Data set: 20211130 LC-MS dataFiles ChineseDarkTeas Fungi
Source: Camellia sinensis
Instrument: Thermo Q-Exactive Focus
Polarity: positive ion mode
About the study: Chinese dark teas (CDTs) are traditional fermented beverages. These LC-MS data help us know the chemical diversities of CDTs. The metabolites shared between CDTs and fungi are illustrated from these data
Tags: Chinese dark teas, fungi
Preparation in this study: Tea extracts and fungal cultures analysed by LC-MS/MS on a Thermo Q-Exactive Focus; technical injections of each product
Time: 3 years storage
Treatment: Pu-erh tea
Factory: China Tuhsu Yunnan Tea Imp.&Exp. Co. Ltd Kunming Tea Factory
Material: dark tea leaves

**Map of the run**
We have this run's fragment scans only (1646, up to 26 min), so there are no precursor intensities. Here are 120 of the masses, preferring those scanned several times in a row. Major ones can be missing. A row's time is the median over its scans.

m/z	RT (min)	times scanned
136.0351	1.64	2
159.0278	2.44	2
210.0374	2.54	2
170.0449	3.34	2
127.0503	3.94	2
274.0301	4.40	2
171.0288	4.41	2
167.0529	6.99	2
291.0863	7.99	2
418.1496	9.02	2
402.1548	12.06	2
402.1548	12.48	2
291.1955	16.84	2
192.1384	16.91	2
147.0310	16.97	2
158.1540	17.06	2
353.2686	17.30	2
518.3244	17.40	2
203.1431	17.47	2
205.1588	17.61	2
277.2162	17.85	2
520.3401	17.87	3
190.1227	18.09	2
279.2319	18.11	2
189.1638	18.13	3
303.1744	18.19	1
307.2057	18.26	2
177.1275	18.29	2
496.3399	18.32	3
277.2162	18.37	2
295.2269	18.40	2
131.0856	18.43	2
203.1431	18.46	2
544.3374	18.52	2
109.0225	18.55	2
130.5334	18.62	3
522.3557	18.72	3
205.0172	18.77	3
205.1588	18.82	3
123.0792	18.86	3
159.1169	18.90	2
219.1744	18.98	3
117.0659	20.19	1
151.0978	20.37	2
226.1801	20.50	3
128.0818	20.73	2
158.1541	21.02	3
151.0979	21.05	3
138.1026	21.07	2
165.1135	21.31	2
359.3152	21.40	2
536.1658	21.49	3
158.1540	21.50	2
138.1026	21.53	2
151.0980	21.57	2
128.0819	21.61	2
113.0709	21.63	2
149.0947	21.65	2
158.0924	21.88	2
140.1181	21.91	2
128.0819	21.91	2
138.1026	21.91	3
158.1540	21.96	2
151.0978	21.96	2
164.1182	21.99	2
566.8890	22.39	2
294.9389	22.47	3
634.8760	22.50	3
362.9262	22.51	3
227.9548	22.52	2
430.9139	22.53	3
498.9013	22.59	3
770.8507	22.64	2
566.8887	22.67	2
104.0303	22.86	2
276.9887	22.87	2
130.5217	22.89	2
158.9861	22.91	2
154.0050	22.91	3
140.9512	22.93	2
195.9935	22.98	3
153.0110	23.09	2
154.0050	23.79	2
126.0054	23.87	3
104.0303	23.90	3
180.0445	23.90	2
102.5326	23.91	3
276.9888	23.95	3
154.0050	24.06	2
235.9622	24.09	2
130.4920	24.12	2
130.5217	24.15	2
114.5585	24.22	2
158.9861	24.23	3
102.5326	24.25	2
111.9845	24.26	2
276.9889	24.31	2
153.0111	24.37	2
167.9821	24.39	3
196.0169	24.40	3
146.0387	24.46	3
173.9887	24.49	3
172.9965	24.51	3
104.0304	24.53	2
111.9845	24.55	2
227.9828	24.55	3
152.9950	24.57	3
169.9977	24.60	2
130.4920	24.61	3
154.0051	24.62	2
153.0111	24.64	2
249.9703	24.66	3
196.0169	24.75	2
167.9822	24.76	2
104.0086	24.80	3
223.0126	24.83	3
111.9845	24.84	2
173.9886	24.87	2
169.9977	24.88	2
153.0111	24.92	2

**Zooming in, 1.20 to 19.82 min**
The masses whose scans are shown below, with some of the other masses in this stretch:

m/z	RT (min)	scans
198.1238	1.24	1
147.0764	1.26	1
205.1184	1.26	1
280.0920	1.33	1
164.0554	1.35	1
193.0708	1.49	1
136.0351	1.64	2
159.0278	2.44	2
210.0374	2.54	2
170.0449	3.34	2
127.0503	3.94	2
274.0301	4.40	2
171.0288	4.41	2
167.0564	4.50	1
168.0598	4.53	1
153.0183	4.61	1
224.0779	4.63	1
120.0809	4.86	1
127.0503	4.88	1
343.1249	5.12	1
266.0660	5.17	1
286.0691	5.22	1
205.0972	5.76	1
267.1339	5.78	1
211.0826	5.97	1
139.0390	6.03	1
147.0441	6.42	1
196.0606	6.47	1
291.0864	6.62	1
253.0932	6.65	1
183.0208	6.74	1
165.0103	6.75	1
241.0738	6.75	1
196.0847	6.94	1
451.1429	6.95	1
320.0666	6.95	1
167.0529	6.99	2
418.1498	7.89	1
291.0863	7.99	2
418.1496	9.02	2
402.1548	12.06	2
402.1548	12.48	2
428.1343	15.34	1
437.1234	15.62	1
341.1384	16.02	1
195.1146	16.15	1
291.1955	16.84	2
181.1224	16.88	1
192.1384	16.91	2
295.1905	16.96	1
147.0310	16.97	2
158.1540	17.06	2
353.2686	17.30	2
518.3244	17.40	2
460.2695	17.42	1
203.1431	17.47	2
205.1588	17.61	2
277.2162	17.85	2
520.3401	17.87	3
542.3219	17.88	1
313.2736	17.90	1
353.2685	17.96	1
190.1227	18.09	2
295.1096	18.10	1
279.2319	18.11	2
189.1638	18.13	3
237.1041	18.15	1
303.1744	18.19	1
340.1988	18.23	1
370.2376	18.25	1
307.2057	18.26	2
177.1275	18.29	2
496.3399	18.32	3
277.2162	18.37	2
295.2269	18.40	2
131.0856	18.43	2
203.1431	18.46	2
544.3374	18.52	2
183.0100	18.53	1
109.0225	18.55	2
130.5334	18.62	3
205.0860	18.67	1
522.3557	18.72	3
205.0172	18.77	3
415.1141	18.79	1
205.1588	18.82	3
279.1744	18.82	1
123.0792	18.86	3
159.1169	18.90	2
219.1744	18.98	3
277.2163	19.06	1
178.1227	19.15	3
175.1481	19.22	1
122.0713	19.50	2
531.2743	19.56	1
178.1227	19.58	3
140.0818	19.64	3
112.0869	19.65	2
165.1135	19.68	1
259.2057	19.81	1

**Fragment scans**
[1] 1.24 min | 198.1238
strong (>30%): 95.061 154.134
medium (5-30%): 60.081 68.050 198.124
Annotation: Composition C9H16N3O2+; not identified further. Estimated probability 1.00.
Peaks: 198.124 = precursor; 154.134 = C8H16N3+ (CO2 lost); 95.061 = C5H7N2+ (C4H9NO2 lost); 68.050 = C4H6N+ (C5H10N2O2 lost); 60.081 = C3H10N+ (C6H6N2O2 lost)

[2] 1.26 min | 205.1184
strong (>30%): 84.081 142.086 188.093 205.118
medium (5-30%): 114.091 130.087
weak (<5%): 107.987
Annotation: Composition C8H17N2O4+; not identified further. Estimated probability 1.00. Class: Carboxylic acids and derivatives.
Peaks: 205.118 = precursor; 188.093 = C8H14NO4+ (NH3 lost); 142.086 = C7H12NO2+ (CH5NO2 lost); 130.087 = C6H12NO2+ (C2H5NO2 lost); 114.091 = C6H12NO+ (C2H5NO3 lost); 84.081 = C5H10N+ (C3H7NO4 lost)

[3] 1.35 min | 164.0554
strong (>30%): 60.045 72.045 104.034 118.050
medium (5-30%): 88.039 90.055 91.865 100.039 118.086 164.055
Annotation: C5H10NO5+; most likely C5H9NO5 as [M+H]+. No structure assigned. Estimated probability 0.99.
Peaks: 164.055 = precursor; 118.050 = C4H8NO3+ (CH2O2 lost); 104.034 = C3H6NO3+ (C2H4O2 lost); 100.039 = C4H6NO2+ (CH2O2 + H2O lost); 90.055 = C3H8NO2+ (C2H2O3 lost); 88.039 = C3H6NO2+ (C2H4O3 lost); 72.045 = C3H6NO+ (C2H4O4 lost); 60.045 = C2H6NO+ (C3H4O4 lost)
Candidates for C5H9NO5 [M+H]+, with the chance of each: 2-(hydroxymethylamino)butanedioic acid, O=C(O)CC(NCO)C(=O)O 8%; Threo-beta-hydroxy-glutamic acid, NC(C(=O)O)C(O)CC(=O)O 7%; 3-amino-2-hydroxypentanedioic acid, NC(CC(=O)O)C(O)C(=O)O 5%; N-Carboxymethylserine, O=C(O)CNC(CO)C(=O)O 3%; other 77%

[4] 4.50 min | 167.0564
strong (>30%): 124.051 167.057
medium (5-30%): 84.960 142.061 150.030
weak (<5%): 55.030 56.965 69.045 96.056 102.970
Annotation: C6H7N4O2+; most likely C6H6N4O2 as [M+H]+. No structure assigned. Estimated probability 1.00. Class: Imidazopyrimidines.
Peaks: 167.057 = precursor; 150.030 = C6H4N3O2+ (NH3 lost); 124.051 = C5H6N3O+ (HNCO lost); 96.056 = C4H6N3+ (C2HNO2 lost); 69.045 = C3H5N2+ (C3H2N2O2 lost); 55.030 = C2H3N2+ (C4H4N2O2 lost)
Candidates for C6H6N4O2 [M+H]+, with the chance of each: 7-methylxanthine, Cn1cnc2nc(O)nc(O)c21 26%; 8-Methylxanthine, Cc1nc2[nH]c(=O)[nH]c(=O)c2[nH]1 9%; 9-Methylxanthine, Cn1cnc2c(=O)[nH]c(=O)[nH]c21 5%; 5-amino-3-methylimidazo[4,5-d][1,3]oxazin-7-one, Cn1cnc2c(=O)oc(N)nc21 3%; other 57%

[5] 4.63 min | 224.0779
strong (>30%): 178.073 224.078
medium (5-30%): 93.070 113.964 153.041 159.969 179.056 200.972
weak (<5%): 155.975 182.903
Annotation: C8H10N5O3+; most likely C8H9N5O3 as [M+H]+. No structure assigned. Estimated probability 0.98.
Peaks: 224.078 = precursor; 179.056 = C7H7N4O2+ (CH3NO lost); 178.073 = C7H8N5O+ (CH2O2 lost); 153.041 = C5H5N4O2+ (C3H5NO lost)
Candidates for C8H9N5O3 [M+H]+, with the chance of each: 2-[(6-oxo-1,7-dihydropurin-2-yl)amino]propanoic acid, CC(Nc1nc2nc[nH]c2c(=O)[nH]1)C(=O)O 46%; N2-Carboxyethyl-guanine, O=C(O)CCNc1nc2nc[nH]c2c(=O)[nH]1 19%; CC1(O)Nc2nc3nc[nH]c3c(=O)n2C1O 5%; 2-(2-amino-6-oxo-7H-purin-1-yl)propanoic acid, CC(C(=O)O)n1c(N)nc2nc[nH]c2c1=O 3%; other 27%

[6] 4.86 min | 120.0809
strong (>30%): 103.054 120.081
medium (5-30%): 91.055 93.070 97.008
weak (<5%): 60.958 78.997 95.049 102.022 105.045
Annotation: Composition C8H10N+; not identified further. Estimated probability 1.00.
Peaks: 120.081 = precursor; 103.054 = C8H7+ (NH3 lost); 93.070 = C7H9+ (HCN lost); 91.055 = C7H7+ (CH3N lost)

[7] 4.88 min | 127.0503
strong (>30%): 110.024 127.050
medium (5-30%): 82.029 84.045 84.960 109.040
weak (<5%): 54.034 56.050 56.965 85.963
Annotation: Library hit: Thymine; C5H6N2O2; [M+H]+; Cc1cnc(O)nc1O.
Peaks: 127.050 = precursor; 110.024 = C5H4NO2+ (NH3 lost); 109.040 = C5H5N2O+ (H2O lost); 84.045 = C4H6NO+ (HNCO lost); 82.029 = C4H4NO+ (CH3NO lost); 56.050 = C3H6N+ (C2HNO2 lost); 54.034 = C3H4N+ (C2H3NO2 lost)

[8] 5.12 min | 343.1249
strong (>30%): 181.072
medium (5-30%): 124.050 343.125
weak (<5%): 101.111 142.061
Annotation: C13H19N4O7+; most likely C13H18N4O7 as [M+H]+. No structure assigned. Estimated probability 0.98.
Peaks: 343.125 = precursor; 181.072 = C7H9N4O2+ (C6H10O5 lost); 142.061 = C5H8N3O2+; 124.050 = C5H6N3O+
Candidates for C13H18N4O7 [M+H]+, with the chance of each: Cn1c(=O)c2c(ncn2C2OC(CO)C(O)C(O)C2O)n(C)c1=O 9%; Cn1c(=O)c2ncn(C3OC(C(O)CO)C(O)C3O)c2n(C)c1=O 5%; Cn1cnc2c1c(=O)n(C1OC(CO)C(O)C(O)C1O)c(=O)n2C (in silico) 4%; other 82%

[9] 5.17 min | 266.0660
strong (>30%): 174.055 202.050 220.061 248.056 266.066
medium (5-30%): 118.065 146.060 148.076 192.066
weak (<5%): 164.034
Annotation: C12H12NO6+; most likely C12H11NO6 as [M+H]+. No structure assigned. Estimated probability 0.81.
Peaks: 266.066 = precursor; 248.056 = C12H10NO5+ (H2O lost); 220.061 = C11H10NO4+ (CH2O2 lost); 202.050 = C11H8NO3+ (CH2O2 + H2O lost); 192.066 = C10H10NO3+ (C2H2O3 lost); 174.055 = C10H8NO2+ (C2H4O4 lost); 164.034 = C8H6NO3+ (C4H6O3 lost); 148.076 = C9H10NO+ (C3H2O5 lost); 146.060 = C9H8NO+ (C3H4O5 lost); 118.065 = C8H8N+ (C4H4O6 lost)

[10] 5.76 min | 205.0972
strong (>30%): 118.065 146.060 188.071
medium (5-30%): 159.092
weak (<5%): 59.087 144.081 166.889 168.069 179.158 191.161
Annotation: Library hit: Tryptophan; C11H12N2O2; [M+H]+; NC(Cc1c[nH]c2ccccc12)C(=O)O. The isomer O=C(O)CNCc1c[nH]c2ccccc12 fits about as well.
Peaks: 188.071 = C11H10NO2+ (NH3 lost); 159.092 = C10H11N2+ (CH2O2 lost); 146.060 = C9H8NO+ (C2H5NO lost); 144.081 = C10H10N+ (CH3NO2 lost); 118.065 = C8H8N+ (C3H5NO2 lost)

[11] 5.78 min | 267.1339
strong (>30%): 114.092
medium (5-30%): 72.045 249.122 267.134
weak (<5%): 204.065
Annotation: C13H19N2O4+; most likely C13H18N2O4 as [M+H]+. No structure assigned. Estimated probability 1.00.
Peaks: 267.134 = precursor; 114.092 = C6H12NO+ (C7H7NO3 lost); 72.045 = C3H6NO+ (C10H13NO3 lost)

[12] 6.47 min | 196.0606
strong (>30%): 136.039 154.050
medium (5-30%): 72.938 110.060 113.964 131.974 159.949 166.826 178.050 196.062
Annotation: C9H10NO4+; most likely C9H9NO4 as [M+H]+. No structure assigned. Estimated probability 0.99. Class: Benzene and substituted derivatives.
Peaks: 196.062 = precursor; 178.050 = C9H8NO3+ (H2O lost); 154.050 = C7H8NO3+ (C2H2O lost); 136.039 = C7H6NO2+ (C2H4O2 lost); 110.060 = C6H8NO+ (C3H2O3 lost)
Candidates for C9H9NO4 [M+H]+, with the chance of each: 3-Acetamido-4-hydroxybenzoic acid, CC(=O)Nc1cc(C(=O)O)ccc1O 33%; 4-acetamido-3-hydroxybenzoic acid, CC(=O)Nc1ccc(C(=O)O)cc1O 4%; other 63%

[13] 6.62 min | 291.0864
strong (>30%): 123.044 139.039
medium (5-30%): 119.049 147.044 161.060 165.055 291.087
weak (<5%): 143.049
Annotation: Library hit: epicatechin; C15H14O6; [M+H]+; Oc1cc(O)c2c(c1)OC(c1ccc(O)c(O)c1)C(O)C2. Alternative with the same formula: 3`,4,4`,5,7-Pentahydroxyflavan (Oc1cc(O)c2c(c1)OC(c1ccc(O)c(O)c1)CC2O).
Peaks: 291.087 = precursor; 165.055 = C9H9O3+ (C6H6O3 lost); 161.060 = C10H9O2+ (C5H6O4 lost); 147.044 = C9H7O2+ (C6H8O4 lost); 143.049 = C10H7O+ (C5H8O5 lost); 139.039 = C7H7O3+ (C8H8O3 lost); 123.044 = C7H7O2+ (C8H8O4 lost); 119.049 = C8H7O+ (C7H8O5 lost)

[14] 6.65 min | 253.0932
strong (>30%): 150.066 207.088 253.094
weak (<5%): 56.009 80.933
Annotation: C10H13N4O4+; most likely C10H12N4O4 as [M+H]+. No structure assigned. Estimated probability 0.90.
Peaks: 253.094 = precursor; 207.088 = C9H11N4O2+ (CH2O2 lost); 150.066 = C7H8N3O+ (C3H5NO3 lost)
Candidates for C10H12N4O4 [M+H]+, with the chance of each: 3-(1,3-dimethyl-2,6-dioxo-7H-purin-8-yl)propanoic acid, Cn1c(=O)c2[nH]c(CCC(=O)O)nc2n(C)c1=O 11%; CN(CC(=O)O)c1c(C#N)c(=O)n(C)c(=O)n1C 5%; other 84%

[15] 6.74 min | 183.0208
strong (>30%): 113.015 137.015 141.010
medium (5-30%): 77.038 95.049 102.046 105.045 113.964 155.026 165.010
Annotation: C9H8ClO2+; most likely C9H7ClO2 as [M+H]+. No structure assigned. Estimated probability 0.73.
Peaks: 165.010 = C9H6ClO+ (H2O lost); 155.026 = C8H8ClO+ (CO lost); 141.010 = C7H6ClO+ (C2H2O lost); 137.015 = C8H6Cl+ (CH2O2 lost); 113.015 = C6H6Cl+ (C3H2O2 lost); 102.046 = C8H6+•; 95.049 = C6H7O+ (C3HClO lost); 77.038 = C6H5+ (C3H3ClO2 lost)

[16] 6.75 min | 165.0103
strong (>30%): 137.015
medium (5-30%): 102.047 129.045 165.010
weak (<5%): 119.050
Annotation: Elutes with scan 15, and the two masses fit one molecule, C9H7ClO2, as [M+H]+ there and [M+H-H2O]+ here. So this ion is probably C9H6ClO+.
Peaks: 165.010 = precursor; 137.015 = C8H6Cl+ (CO lost); 102.047 = C8H6+•

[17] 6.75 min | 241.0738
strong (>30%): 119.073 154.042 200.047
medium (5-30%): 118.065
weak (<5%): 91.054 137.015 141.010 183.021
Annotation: Composition C11H14ClN2O2+; not identified further. Estimated probability 0.99. Class: Carboxylic acids and derivatives.
Peaks: 200.047 = C9H11ClNO2+ (C2H3N lost); 183.021 = C9H8ClO2+ (C2H6N2 lost); 154.042 = C8H9ClN+ (C3H5NO2 lost); 141.010 = C7H6ClO+ (C4H8N2O lost); 137.015 = C8H6Cl+ (C3H8N2O2 lost); 119.073 = C8H9N+•; 118.065 = C8H8N+ (C3H6ClNO2 lost)

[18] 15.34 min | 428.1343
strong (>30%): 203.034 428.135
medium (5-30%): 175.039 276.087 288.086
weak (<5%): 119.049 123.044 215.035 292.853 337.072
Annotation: Composition C22H22NO8+; not identified further. Estimated probability 0.98.
Peaks: 428.135 = precursor; 337.072 = C19H13O6+ (C3H9NO2 lost); 288.086 = C15H14NO5+ (C7H8O3 lost); 276.087 = C14H14NO5+ (C8H8O3 lost); 203.034 = C11H7O4+; 175.039 = C10H7O3+; 123.044 = C7H7O2+; 119.049 = C8H7O+

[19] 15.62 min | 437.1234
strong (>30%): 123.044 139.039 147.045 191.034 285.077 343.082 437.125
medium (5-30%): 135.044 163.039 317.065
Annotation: Composition C24H21O8+; not identified further. Estimated probability 1.00. Class: Flavonoids.
Peaks: 437.125 = precursor; 343.082 = C18H15O7+ (C6H6O lost); 285.077 = C16H13O5+ (C8H8O3 lost); 191.034 = C10H7O4+; 163.039 = C9H7O3+; 147.045 = C9H7O2+; 139.039 = C7H7O3+; 135.044 = C8H7O2+; 123.044 = C7H7O2+

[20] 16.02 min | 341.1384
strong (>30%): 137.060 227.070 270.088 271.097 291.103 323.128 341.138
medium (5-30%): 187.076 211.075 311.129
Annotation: Composition C20H21O5+; not identified further. Estimated probability 1.00.
Peaks: 341.138 = precursor; 323.128 = C20H19O4+ (H2O lost); 311.129 = C19H19O4+ (CH2O lost); 271.097 = C16H15O4+ (C4H6O lost); 270.088 = C16H14O4+•; 227.070 = C14H11O3+ (C6H10O2 lost); 211.075 = C14H11O2+ (C6H10O3 lost); 187.076 = C12H11O2+ (C8H10O3 lost); 137.060 = C8H9O2+

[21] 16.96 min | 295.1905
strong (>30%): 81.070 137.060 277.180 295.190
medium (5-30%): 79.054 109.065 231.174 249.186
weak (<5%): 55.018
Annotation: C17H27O4+; most likely C17H26O4 as [M+H]+. No structure assigned. Estimated probability 0.95.
Peaks: 295.190 = precursor; 277.180 = C17H25O3+ (H2O lost); 249.186 = C16H25O2+ (CH2O2 lost); 231.174 = C16H23O+ (CH2O2 + H2O lost); 137.060 = C8H9O2+ (C9H18O2 lost); 109.065 = C7H9O+ (C10H18O3 lost); 81.070 = C6H9+; 79.054 = C6H7+

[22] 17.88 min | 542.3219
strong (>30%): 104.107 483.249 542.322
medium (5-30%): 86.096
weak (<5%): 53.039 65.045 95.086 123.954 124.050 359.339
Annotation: C26H50NNaO7P+; most likely C26H50NO7P as [M+Na]+. No structure assigned. Estimated probability 0.97. Class: Glycerophospholipids.
Peaks: 542.322 = precursor; 483.249 = C23H41NaO7P+ (C3H9N lost); 104.107 = C5H14NO+; 95.086 = C7H11+; 86.096 = C5H12N+; 53.039 = C4H5+

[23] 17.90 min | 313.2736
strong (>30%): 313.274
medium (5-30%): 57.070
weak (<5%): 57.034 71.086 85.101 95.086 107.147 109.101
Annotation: Composition C19H37O3+; not identified further. Estimated probability 1.00.
Peaks: 313.274 = precursor; 109.101 = C8H13+; 95.086 = C7H11+; 85.101 = C6H13+; 71.086 = C5H11+; 57.070 = C4H9+; 57.034 = C3H5O+

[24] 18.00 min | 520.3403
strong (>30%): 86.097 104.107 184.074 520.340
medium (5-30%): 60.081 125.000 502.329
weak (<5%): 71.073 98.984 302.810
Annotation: Elutes with scan 22, and the two masses fit one molecule, C26H50NO7P, as [M+Na]+ there and [M+H]+ here. Fragments are those of a lysophosphatidylcholine. Mass fits LPC 18:2, C26H50NO7P, as [M+H]+.
Peaks: 520.340 = precursor; 502.329 = C26H49NO6P+ (H2O lost); 184.074 = C5H15NO4P+; 125.000 = C2H6O4P+; 104.107 = C5H14NO+; 98.984 = H4O4P+; 86.097 = C5H12N+; 60.081 = C3H10N+

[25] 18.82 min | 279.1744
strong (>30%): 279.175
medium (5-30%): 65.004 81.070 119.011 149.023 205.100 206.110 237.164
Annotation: Composition C20H23O+; not identified further. Possibly formed in the source. Estimated probability 0.97.
Peaks: 279.175 = precursor; 237.164 = C18H21+ (C2H2O lost); 206.110 = C16H14+•; 81.070 = C6H9+ (C14H14O lost)

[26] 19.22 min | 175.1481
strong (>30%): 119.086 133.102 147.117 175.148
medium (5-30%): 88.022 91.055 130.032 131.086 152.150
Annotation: Composition C13H19+; not identified further. Estimated probability 1.00.
Peaks: 175.148 = precursor; 147.117 = C11H15+ (C2H4 lost); 133.102 = C10H13+ (C3H6 lost); 131.086 = C10H11+ (C3H8 lost); 119.086 = C9H11+ (C4H8 lost); 91.055 = C7H7+ (C6H12 lost)

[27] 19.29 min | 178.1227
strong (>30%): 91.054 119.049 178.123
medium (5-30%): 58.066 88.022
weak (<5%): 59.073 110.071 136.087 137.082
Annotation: Composition C11H16NO+; not identified further. Estimated probability 1.00.
Peaks: 178.123 = precursor; 119.049 = C8H7O+ (C3H9N lost); 91.054 = C7H7+ (C4H9NO lost); 58.066 = C3H8N+ (C8H8O lost)
Candidates for C11H16NO [M]+, with the chance of each: trimethyl(phenacyl)azanium, C[N+](C)(C)CC(=O)c1ccccc1 45%; (4-formylphenyl)methyl-trimethylazanium, C[N+](C)(C)Cc1ccc(C=O)cc1 7%; trimethyl-(2-oxo-1-phenylethyl)azanium, C[N+](C)(C)C(C=O)c1ccccc1 4%; other 44%

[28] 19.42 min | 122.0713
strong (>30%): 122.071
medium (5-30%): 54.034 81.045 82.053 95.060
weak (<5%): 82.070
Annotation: Composition C6H8N3+; not identified further. Estimated probability 1.00.
Peaks: 122.071 = precursor; 95.060 = C5H7N2+ (HCN lost); 81.045 = C4H5N2+ (C2H3N lost); 54.034 = C3H4N+ (C3H4N2 lost)

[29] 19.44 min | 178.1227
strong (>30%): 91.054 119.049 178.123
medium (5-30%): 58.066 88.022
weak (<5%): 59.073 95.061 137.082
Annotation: Composition C11H16NO+; not identified further. Estimated probability 1.00.
Peaks: 178.123 = precursor; 119.049 = C8H7O+ (C3H9N lost); 91.054 = C7H7+ (C4H9NO lost); 58.066 = C3H8N+ (C8H8O lost)
Candidates for C11H16NO [M]+, with the chance of each: trimethyl(phenacyl)azanium, C[N+](C)(C)CC(=O)c1ccccc1 45%; (4-formylphenyl)methyl-trimethylazanium, C[N+](C)(C)Cc1ccc(C=O)cc1 7%; trimethyl-(2-oxo-1-phenylethyl)azanium, C[N+](C)(C)C(C=O)c1ccccc1 4%; other 44%

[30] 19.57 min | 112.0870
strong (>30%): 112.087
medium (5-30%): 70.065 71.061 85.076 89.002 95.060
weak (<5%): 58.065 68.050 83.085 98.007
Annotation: Composition C5H10N3+; not identified further. Estimated probability 1.00. Class: Azoles.
Peaks: 112.087 = precursor; 95.060 = C5H7N2+ (NH3 lost); 85.076 = C4H9N2+ (HCN lost); 71.061 = C3H7N2+ (C2H3N lost); 70.065 = C4H8N+ (CH2N2 lost); 68.050 = C4H6N+ (CH4N2 lost); 58.065 = C3H8N+ (C2H2N2 lost)

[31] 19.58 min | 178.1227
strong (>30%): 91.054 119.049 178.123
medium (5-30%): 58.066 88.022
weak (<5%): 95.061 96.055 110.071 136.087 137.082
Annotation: Composition C11H16NO+; not identified further. Estimated probability 1.00.
Peaks: 178.123 = precursor; 119.049 = C8H7O+ (C3H9N lost); 91.054 = C7H7+ (C4H9NO lost); 58.066 = C3H8N+ (C8H8O lost)
Candidates for C11H16NO [M]+, with the chance of each: trimethyl(phenacyl)azanium, C[N+](C)(C)CC(=O)c1ccccc1 45%; (4-formylphenyl)methyl-trimethylazanium, C[N+](C)(C)Cc1ccc(C=O)cc1 7%; trimethyl-(2-oxo-1-phenylethyl)azanium, C[N+](C)(C)C(C=O)c1ccccc1 4%; other 44%

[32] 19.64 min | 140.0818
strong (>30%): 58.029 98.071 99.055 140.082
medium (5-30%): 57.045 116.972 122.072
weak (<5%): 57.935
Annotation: Composition C6H10N3O+; not identified further. Estimated probability 1.00.
Peaks: 140.082 = precursor; 122.072 = C6H8N3+ (H2O lost); 99.055 = C4H7N2O+ (C2H3N lost); 98.071 = C4H8N3+ (C2H2O lost); 58.029 = C2H4NO+ (C4H6N2 lost); 57.045 = C2H5N2+ (C4H5NO lost)

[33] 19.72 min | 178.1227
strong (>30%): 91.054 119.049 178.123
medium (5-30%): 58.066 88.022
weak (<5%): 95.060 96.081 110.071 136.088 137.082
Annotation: Composition C11H16NO+; not identified further. Estimated probability 1.00.
Peaks: 178.123 = precursor; 119.049 = C8H7O+ (C3H9N lost); 91.054 = C7H7+ (C4H9NO lost); 58.066 = C3H8N+ (C8H8O lost)
Candidates for C11H16NO [M]+, with the chance of each: trimethyl(phenacyl)azanium, C[N+](C)(C)CC(=O)c1ccccc1 45%; (4-formylphenyl)methyl-trimethylazanium, C[N+](C)(C)Cc1ccc(C=O)cc1 7%; trimethyl-(2-oxo-1-phenylethyl)azanium, C[N+](C)(C)C(C=O)c1ccccc1 4%; other 44%

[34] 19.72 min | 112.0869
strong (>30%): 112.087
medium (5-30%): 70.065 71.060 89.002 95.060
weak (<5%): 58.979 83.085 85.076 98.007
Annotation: Composition C5H10N3+; not identified further. Estimated probability 1.00. Class: Azoles.
Peaks: 112.087 = precursor; 95.060 = C5H7N2+ (NH3 lost); 85.076 = C4H9N2+ (HCN lost); 71.060 = C3H7N2+ (C2H3N lost); 70.065 = C4H8N+ (CH2N2 lost)

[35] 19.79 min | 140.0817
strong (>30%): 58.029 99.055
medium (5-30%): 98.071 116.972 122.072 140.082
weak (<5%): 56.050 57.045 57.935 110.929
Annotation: Composition C6H10N3O+; not identified further. Estimated probability 1.00.
Peaks: 140.082 = precursor; 122.072 = C6H8N3+ (H2O lost); 99.055 = C4H7N2O+ (C2H3N lost); 98.071 = C4H8N3+ (C2H2O lost); 58.029 = C2H4NO+ (C4H6N2 lost); 57.045 = C2H5N2+ (C4H5NO lost)

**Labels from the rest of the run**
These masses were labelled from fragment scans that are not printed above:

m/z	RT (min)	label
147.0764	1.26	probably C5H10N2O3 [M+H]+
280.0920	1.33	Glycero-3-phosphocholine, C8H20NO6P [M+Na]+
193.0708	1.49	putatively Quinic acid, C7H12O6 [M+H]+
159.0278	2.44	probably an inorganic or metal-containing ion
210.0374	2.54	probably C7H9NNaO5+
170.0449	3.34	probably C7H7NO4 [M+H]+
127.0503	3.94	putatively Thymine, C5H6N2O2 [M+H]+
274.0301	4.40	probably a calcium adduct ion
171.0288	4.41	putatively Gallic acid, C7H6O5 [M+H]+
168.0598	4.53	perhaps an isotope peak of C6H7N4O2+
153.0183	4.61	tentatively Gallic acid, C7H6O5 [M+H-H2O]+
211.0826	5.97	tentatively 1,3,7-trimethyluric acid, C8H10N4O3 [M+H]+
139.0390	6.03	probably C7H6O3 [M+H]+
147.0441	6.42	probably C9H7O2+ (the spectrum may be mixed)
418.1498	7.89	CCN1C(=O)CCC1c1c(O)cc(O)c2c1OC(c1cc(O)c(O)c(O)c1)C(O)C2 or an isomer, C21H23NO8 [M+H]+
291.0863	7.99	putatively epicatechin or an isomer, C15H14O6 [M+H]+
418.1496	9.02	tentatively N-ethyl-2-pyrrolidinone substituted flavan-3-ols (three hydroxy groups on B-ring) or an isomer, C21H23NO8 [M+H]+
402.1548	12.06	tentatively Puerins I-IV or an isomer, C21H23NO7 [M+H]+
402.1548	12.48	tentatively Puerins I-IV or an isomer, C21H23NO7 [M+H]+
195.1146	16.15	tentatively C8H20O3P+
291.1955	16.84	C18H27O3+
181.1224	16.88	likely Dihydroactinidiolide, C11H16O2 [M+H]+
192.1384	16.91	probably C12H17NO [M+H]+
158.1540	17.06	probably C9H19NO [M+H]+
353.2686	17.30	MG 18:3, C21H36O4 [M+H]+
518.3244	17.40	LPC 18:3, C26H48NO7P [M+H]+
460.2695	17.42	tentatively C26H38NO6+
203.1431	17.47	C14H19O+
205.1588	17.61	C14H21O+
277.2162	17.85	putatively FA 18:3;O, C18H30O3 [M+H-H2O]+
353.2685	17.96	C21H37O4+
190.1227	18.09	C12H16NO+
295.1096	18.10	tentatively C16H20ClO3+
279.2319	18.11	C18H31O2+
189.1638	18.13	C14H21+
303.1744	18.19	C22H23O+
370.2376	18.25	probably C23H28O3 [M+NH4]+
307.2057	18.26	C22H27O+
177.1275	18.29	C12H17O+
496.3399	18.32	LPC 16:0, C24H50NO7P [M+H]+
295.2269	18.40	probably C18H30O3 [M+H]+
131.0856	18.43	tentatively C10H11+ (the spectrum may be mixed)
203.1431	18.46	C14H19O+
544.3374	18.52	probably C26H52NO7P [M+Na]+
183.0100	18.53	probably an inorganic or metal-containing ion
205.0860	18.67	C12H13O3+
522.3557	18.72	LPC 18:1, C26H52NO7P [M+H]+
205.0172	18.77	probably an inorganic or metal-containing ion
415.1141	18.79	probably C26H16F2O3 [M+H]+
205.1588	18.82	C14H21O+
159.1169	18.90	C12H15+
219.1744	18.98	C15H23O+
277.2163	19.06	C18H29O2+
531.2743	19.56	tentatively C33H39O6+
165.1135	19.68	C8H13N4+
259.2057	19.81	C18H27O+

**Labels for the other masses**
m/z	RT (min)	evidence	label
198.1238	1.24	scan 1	C9H16N3O2+
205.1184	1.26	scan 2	C8H17N2O4+
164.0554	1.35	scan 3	probably C5H9NO5 [M+H]+
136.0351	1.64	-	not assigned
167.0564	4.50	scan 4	probably C6H6N4O2 [M+H]+
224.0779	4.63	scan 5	probably C8H9N5O3 [M+H]+
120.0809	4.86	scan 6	C8H10N+
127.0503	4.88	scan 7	putatively Thymine, C5H6N2O2 [M+H]+
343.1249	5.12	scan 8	probably C13H18N4O7 [M+H]+
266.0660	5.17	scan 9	probably C12H11NO6 [M+H]+
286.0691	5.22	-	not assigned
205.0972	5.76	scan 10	putatively Tryptophan or an isomer, C11H12N2O2 [M+H]+
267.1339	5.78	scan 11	probably C13H18N2O4 [M+H]+
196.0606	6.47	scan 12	probably C9H9NO4 [M+H]+
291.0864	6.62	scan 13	putatively epicatechin or an isomer, C15H14O6 [M+H]+
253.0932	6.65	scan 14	probably C10H12N4O4 [M+H]+
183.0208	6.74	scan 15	probably C9H7ClO2 [M+H]+
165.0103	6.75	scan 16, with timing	probably [M+H-H2O]+ of the molecule that gives 183.0208 (C9H7ClO2)
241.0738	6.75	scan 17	C11H14ClN2O2+
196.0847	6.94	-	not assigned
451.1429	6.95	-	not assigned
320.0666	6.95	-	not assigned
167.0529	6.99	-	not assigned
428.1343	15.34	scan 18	C22H22NO8+
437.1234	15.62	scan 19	C24H21O8+
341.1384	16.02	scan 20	C20H21O5+
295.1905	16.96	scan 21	probably C17H26O4 [M+H]+
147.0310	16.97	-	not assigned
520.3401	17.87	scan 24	LPC 18:2, C26H50NO7P [M+H]+
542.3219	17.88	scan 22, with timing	probably [M+Na]+ of the molecule that gives 520.3401 (LPC 18:2)
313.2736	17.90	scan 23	C19H37O3+
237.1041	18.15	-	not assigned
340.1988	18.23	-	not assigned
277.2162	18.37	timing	probably [M+H-H2O]+ of the molecule that gives 295.2269 (C18H30O3)
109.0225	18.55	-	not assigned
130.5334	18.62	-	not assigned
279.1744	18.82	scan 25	probably C20H23O+
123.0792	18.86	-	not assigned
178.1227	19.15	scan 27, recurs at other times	C11H16NO+ (perhaps background, or a peak's tail)
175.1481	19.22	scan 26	C13H19+
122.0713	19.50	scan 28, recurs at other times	C6H8N3+ (perhaps background, or a peak's tail)
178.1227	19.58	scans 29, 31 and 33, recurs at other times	C11H16NO+ (perhaps background, or a peak's tail)
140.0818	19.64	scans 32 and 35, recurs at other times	C6H10N3O+ (perhaps background, or a peak's tail)
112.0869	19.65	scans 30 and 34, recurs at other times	C5H10N3+ (perhaps background, or a peak's tail)

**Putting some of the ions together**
- At 6.74 min, 2 masses probably come from one molecule, C9H7ClO2: 183.0208 [M+H]+ and 165.0103 [M+H-H2O]+.
- At 17.87 min, 2 masses probably come from one molecule, LPC 18:2 (C26H50NO7P): 520.3401 [M+H]+ and 542.3219 [M+Na]+.
- At 18.40 min, 2 masses probably come from one molecule, C18H30O3: 295.2269 [M+H]+ and 277.2162 [M+H-H2O]+.